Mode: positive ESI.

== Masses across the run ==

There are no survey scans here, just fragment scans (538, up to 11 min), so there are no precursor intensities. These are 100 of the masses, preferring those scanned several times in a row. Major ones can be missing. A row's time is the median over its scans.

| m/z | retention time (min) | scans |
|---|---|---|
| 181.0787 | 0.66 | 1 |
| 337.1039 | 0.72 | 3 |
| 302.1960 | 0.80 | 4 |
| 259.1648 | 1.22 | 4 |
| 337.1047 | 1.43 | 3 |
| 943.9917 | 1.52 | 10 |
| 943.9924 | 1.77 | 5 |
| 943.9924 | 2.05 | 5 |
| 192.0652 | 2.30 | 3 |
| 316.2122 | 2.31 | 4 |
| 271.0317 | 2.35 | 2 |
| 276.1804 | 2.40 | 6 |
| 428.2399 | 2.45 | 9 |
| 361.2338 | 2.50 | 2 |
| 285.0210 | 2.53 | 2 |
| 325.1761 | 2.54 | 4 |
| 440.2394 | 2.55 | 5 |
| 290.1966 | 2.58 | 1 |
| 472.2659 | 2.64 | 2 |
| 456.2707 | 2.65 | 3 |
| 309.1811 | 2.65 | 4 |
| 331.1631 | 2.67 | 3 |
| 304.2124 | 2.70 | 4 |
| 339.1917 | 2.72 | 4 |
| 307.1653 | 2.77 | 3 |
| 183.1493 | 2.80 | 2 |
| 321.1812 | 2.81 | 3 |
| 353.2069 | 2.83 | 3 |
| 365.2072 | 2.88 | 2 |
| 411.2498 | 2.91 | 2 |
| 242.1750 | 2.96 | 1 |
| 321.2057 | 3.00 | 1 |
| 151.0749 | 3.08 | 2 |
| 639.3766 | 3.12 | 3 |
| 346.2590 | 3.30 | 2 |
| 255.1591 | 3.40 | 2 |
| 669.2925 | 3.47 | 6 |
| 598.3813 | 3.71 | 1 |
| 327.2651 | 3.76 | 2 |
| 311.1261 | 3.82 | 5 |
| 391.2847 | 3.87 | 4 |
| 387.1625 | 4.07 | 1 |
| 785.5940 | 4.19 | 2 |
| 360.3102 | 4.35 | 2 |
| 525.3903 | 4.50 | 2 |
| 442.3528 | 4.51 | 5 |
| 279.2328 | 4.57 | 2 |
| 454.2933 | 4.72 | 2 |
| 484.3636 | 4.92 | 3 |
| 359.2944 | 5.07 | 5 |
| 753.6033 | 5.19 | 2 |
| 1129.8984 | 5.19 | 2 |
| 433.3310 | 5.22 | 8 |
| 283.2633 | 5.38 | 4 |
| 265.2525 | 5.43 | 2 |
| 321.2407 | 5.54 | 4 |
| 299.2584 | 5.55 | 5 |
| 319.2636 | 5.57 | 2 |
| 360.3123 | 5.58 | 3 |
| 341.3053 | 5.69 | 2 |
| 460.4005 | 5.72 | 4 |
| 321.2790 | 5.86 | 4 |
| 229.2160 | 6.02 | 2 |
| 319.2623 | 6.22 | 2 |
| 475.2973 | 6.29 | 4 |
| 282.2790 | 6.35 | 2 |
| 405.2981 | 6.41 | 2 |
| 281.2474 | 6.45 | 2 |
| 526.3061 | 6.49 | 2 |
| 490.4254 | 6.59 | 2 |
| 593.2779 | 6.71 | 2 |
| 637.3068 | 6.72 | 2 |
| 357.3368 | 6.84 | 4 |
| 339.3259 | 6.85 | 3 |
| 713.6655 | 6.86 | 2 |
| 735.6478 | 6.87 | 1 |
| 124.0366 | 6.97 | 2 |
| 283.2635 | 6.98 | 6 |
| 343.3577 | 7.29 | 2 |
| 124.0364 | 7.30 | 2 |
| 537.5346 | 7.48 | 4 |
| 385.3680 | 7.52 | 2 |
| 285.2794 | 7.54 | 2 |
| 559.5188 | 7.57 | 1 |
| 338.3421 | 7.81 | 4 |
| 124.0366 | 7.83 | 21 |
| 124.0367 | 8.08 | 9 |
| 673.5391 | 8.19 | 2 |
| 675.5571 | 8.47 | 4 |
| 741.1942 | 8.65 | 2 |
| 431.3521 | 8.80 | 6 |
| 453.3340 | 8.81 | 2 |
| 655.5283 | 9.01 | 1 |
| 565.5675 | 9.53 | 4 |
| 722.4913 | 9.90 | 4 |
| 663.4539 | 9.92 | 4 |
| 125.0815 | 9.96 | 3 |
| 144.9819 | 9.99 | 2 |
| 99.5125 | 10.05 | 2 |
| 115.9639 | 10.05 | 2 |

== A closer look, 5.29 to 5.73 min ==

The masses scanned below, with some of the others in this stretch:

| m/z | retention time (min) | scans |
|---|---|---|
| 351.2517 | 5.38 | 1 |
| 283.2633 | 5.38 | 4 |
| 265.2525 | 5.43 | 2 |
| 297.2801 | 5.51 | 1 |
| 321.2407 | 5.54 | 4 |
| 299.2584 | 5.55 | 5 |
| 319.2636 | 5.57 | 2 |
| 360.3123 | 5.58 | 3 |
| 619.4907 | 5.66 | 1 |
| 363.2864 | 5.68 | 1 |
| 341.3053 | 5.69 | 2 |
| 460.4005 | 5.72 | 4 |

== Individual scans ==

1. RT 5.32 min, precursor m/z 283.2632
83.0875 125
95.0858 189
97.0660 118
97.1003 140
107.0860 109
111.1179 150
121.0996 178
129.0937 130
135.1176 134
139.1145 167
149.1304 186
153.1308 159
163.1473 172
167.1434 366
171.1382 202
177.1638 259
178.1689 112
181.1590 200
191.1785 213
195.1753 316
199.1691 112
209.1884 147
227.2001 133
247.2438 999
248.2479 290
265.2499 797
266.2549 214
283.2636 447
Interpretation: Ion formula C18H35O2+; adduct and structure open. A better scan would help confirm this.

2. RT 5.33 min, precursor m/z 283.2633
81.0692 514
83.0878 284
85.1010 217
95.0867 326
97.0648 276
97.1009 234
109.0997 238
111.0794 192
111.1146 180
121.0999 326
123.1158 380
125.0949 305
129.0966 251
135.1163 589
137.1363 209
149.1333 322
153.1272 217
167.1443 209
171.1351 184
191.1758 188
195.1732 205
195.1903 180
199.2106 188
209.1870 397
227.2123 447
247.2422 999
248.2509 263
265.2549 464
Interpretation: Ion C18H35O2+, likely [M+H]+ of C18H34O2; structure open.

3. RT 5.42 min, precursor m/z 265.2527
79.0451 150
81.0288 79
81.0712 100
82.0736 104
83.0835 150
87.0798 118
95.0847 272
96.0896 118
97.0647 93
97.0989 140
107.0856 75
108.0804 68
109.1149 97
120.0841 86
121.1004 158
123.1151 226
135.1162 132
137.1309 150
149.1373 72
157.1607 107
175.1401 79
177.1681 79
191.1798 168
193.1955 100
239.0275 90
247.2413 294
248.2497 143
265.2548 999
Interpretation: Comes out with scan 2, and together they fit one molecule, C18H34O2, as [M+H]+ there and [M+H-H2O]+ here. From this scan alone: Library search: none. No confident formula. Precursor loses H2O to 247.2413. Small ions: 135.1162 C10H15+, 121.1004 C9H13+, 107.0856 C8H11+.

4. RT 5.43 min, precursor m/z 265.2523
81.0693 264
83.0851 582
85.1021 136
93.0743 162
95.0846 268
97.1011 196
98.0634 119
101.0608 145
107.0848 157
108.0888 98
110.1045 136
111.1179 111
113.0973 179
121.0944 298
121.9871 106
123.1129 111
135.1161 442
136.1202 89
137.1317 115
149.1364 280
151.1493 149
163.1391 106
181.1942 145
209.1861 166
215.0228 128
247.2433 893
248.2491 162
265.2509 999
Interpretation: Appears at about the same time as scan 2, and together they fit one molecule, C18H34O2, as [M+H]+ there and [M+H-H2O]+ here. A weak lead: FA 18:1, C18H34O2, [M+H-H2O]+.
Assigned peaks: 265.2509 C18H33O+ precursor | 247.2433 C18H31+ loss of H2O | 181.1942 C13H25+ loss of C5H8O | 137.1317 C10H17+ | 135.1161 C10H15+ | 107.0848 C8H11+ | 97.1011 C7H13+ | 95.0846 C7H11+ | 85.1021 C6H13+ | 83.0851 C6H11+ | 81.0693 C6H9+

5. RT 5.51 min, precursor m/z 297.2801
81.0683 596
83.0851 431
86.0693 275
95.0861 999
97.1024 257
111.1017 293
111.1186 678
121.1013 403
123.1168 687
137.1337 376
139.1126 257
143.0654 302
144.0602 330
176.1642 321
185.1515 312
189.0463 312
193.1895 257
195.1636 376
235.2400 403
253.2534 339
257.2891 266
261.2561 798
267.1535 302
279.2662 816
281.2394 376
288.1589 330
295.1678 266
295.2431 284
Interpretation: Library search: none. No confident formula. Small ions: 139.1126 C9H15O+, 123.1168 C9H15+, 95.0861 C7H11+, 83.0851 C6H11+.

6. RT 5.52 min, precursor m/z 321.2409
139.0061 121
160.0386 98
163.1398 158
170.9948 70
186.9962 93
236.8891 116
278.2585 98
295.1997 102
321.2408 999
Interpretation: Ion formula C18H34NaO3+; adduct and structure open. This ion alone may not settle the call.

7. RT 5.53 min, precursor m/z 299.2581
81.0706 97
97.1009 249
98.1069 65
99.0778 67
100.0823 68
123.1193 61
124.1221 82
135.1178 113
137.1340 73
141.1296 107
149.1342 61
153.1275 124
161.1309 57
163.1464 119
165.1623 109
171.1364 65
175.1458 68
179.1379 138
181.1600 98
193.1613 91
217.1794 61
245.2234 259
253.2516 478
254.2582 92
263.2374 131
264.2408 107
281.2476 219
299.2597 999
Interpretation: Ion formula C18H35O3+; adduct and structure open. A better scan would help confirm this.

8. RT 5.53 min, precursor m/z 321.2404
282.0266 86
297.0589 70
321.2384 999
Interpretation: Tentative composition C18H34NaO3+. This ion alone may not settle the call.

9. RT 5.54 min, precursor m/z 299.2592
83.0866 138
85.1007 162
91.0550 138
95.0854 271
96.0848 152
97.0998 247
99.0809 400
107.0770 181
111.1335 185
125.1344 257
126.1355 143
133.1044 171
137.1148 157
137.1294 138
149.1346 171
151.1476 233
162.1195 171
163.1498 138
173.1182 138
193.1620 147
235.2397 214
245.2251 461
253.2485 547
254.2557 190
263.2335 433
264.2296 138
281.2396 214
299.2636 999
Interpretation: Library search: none. No confident formula. Small ions: 151.1476 C11H19+, 99.0809 C6H11O+, 95.0854 C7H11+, 91.0550 C7H7+, 85.1007 C6H13+. Possible markers: 91.0550 (benzyl or tropylium).

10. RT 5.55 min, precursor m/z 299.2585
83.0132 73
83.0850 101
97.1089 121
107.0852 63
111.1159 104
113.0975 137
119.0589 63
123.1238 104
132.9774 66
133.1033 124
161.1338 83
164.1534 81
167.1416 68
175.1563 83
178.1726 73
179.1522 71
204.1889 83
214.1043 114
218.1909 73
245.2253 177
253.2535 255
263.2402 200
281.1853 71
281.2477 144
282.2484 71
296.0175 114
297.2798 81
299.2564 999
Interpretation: Ion formula C18H35O3+; adduct and structure open.

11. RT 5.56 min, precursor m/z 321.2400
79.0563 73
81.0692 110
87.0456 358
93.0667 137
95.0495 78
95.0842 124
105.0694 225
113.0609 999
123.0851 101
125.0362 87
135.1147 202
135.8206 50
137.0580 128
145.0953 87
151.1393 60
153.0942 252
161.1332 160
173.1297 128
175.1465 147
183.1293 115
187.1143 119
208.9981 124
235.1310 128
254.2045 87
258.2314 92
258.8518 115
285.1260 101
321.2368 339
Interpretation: Ion formula C18H34NaO3+; adduct and structure open. This ion alone may not settle the call.

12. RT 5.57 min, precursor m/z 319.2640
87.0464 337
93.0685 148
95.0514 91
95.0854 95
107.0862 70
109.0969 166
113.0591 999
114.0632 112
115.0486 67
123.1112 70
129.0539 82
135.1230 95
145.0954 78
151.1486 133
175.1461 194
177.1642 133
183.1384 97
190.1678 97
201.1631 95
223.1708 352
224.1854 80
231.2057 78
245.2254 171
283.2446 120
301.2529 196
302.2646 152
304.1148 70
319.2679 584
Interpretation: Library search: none. No confident formula. Precursor loses H2O to 301.2529. Small ions: 151.1486 C11H19+, 107.0862 C8H11+, 95.0854 C7H11+.

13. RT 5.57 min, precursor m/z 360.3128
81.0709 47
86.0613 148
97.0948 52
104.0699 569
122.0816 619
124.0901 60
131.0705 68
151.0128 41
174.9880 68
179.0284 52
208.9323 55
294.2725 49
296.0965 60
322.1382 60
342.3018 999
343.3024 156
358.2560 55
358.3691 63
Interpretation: Ion C20H42NO4+, likely [M+H]+ of C20H41NO4; structure open. A better scan would help confirm this.
Assigned peaks: 342.3018 C20H40NO3+ loss of H2O | 131.0705 C6H11O3+ | 122.0816 C4H12NO3+ | 104.0699 C4H10NO2+ | 81.0709 C6H9+

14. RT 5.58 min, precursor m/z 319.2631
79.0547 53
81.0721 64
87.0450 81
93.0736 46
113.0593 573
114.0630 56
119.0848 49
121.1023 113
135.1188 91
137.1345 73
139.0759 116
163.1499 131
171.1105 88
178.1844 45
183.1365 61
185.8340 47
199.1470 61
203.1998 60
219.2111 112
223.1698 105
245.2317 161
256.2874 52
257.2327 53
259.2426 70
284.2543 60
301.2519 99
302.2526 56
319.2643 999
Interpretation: Ion formula C21H35O2+; adduct and structure open.
Structure candidates for C21H34O2 [M+H]+, most likely first: 3alpha-hydroxy-5alpha-pregnan-20-one, CC(=O)C1CCC2C3CCC4CC(O)CCC4(C)C3CCC12C (34%) | CC(=O)OC1CCC2C3CCC4CCCCC4(C)C3CCC12C (12%) | COC(=O)C1(C)CCCC2(C)C3CCC(C(C)C)=CC3CCC12 (6%) | other (48%)
Assigned peaks: 319.2643 C21H35O2+ precursor | 301.2519 C21H33O+ loss of H2O | 259.2426 C19H31+ loss of C2H4O2 | 223.1698 C14H23O2+ loss of C7H12 | 219.2111 C16H27+ | 203.1998 C12H27O2+ | 183.1365 C11H19O2+ | 139.0759 C8H11O2+ | 119.0848 C9H11+ | 113.0593 C6H9O2+ | 87.0450 C4H7O2+ | 79.0547 C6H7+

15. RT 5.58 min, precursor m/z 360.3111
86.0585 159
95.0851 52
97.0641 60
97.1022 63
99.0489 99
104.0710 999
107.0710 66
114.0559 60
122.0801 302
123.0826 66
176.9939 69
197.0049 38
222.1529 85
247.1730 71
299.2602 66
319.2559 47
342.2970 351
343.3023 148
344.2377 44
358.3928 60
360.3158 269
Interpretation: Ion C20H42NO4+, likely [M+H]+ of C20H41NO4; structure open. A better scan would help confirm this.
Assigned peaks: 122.0801 C4H12NO3+ | 114.0559 C5H8NO2+ | 107.0710 C4H11O3+ | 104.0710 C4H10NO2+ | 97.0641 C6H9O+ | 95.0851 C7H11+

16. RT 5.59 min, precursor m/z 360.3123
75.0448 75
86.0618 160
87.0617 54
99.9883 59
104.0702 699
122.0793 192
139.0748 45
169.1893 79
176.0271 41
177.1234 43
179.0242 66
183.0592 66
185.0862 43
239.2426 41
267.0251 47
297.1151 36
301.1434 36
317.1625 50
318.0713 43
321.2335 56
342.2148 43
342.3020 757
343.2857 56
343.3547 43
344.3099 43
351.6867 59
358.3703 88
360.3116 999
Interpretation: Ion C20H42NO4+, likely [M+H]+ of C20H41NO4; structure open.
Assigned peaks: 360.3116 C20H42NO4+ precursor | 343.2857 C20H39O4+ loss of NH3 | 342.3020 C20H40NO3+ loss of H2O | 139.0748 C8H11O2+ | 104.0702 C4H10NO2+ | 75.0448 C3H7O2+

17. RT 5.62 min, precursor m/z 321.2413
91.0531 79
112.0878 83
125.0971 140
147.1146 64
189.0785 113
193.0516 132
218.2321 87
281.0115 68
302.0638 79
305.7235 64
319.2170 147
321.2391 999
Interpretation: Tentative composition C18H34NaO3+. This ion alone may not settle the call.

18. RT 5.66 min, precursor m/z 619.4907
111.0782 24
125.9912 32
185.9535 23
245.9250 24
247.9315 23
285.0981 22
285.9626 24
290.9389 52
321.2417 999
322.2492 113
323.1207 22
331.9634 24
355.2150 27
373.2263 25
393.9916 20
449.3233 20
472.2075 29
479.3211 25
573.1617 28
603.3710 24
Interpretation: Tentative composition C36H68NaO6+.

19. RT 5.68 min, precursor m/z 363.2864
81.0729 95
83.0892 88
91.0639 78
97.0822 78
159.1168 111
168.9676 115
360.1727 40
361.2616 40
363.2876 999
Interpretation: Ion formula C21H40NaO3+; adduct and structure open. This ion alone may not settle the call.

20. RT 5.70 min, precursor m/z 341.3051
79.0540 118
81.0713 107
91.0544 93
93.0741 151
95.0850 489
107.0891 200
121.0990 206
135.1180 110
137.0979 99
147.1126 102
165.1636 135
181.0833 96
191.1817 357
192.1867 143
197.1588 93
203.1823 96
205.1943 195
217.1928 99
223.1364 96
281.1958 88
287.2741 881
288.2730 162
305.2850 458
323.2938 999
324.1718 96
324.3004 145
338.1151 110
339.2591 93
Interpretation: Ion formula C21H41O3+; adduct and structure open.
Assigned peaks: 323.2938 C21H39O2+ loss of H2O | 305.2850 C21H37O+ loss of 2 H2O | 287.2741 C21H35+ loss of 3 H2O | 165.1636 C12H21+ | 95.0850 C7H11+ | 91.0544 C7H7+ | 79.0540 C6H7+

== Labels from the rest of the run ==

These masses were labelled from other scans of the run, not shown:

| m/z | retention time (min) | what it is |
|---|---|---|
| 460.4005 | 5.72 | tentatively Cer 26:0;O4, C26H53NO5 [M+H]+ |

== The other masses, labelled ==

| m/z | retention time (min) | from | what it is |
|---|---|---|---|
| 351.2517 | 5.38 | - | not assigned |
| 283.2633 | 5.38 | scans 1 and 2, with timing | probably [M+H]+ of the molecule that gives 265.2525 (tentatively FA 18:1) |
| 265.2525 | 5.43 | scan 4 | tentatively FA 18:1, C18H34O2 [M+H-H2O]+ |
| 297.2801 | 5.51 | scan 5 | not assigned |
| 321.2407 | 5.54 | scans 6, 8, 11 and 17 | probably C18H34NaO3+ |
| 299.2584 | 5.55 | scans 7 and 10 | probably C18H35O3+ |
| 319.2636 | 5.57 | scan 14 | C21H35O2+ |
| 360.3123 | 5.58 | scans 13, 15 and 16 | probably C20H41NO4 [M+H]+ |
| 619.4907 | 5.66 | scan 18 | tentatively C36H68NaO6+ |
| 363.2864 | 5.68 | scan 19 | probably C21H40NaO3+ |
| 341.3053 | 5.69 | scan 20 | C21H41O3+ |

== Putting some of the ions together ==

- At 5.43 min, 2 masses probably come from one molecule, tentatively FA 18:1 (C18H34O2): 265.2525 [M+H-H2O]+ and 283.2633 [M+H]+.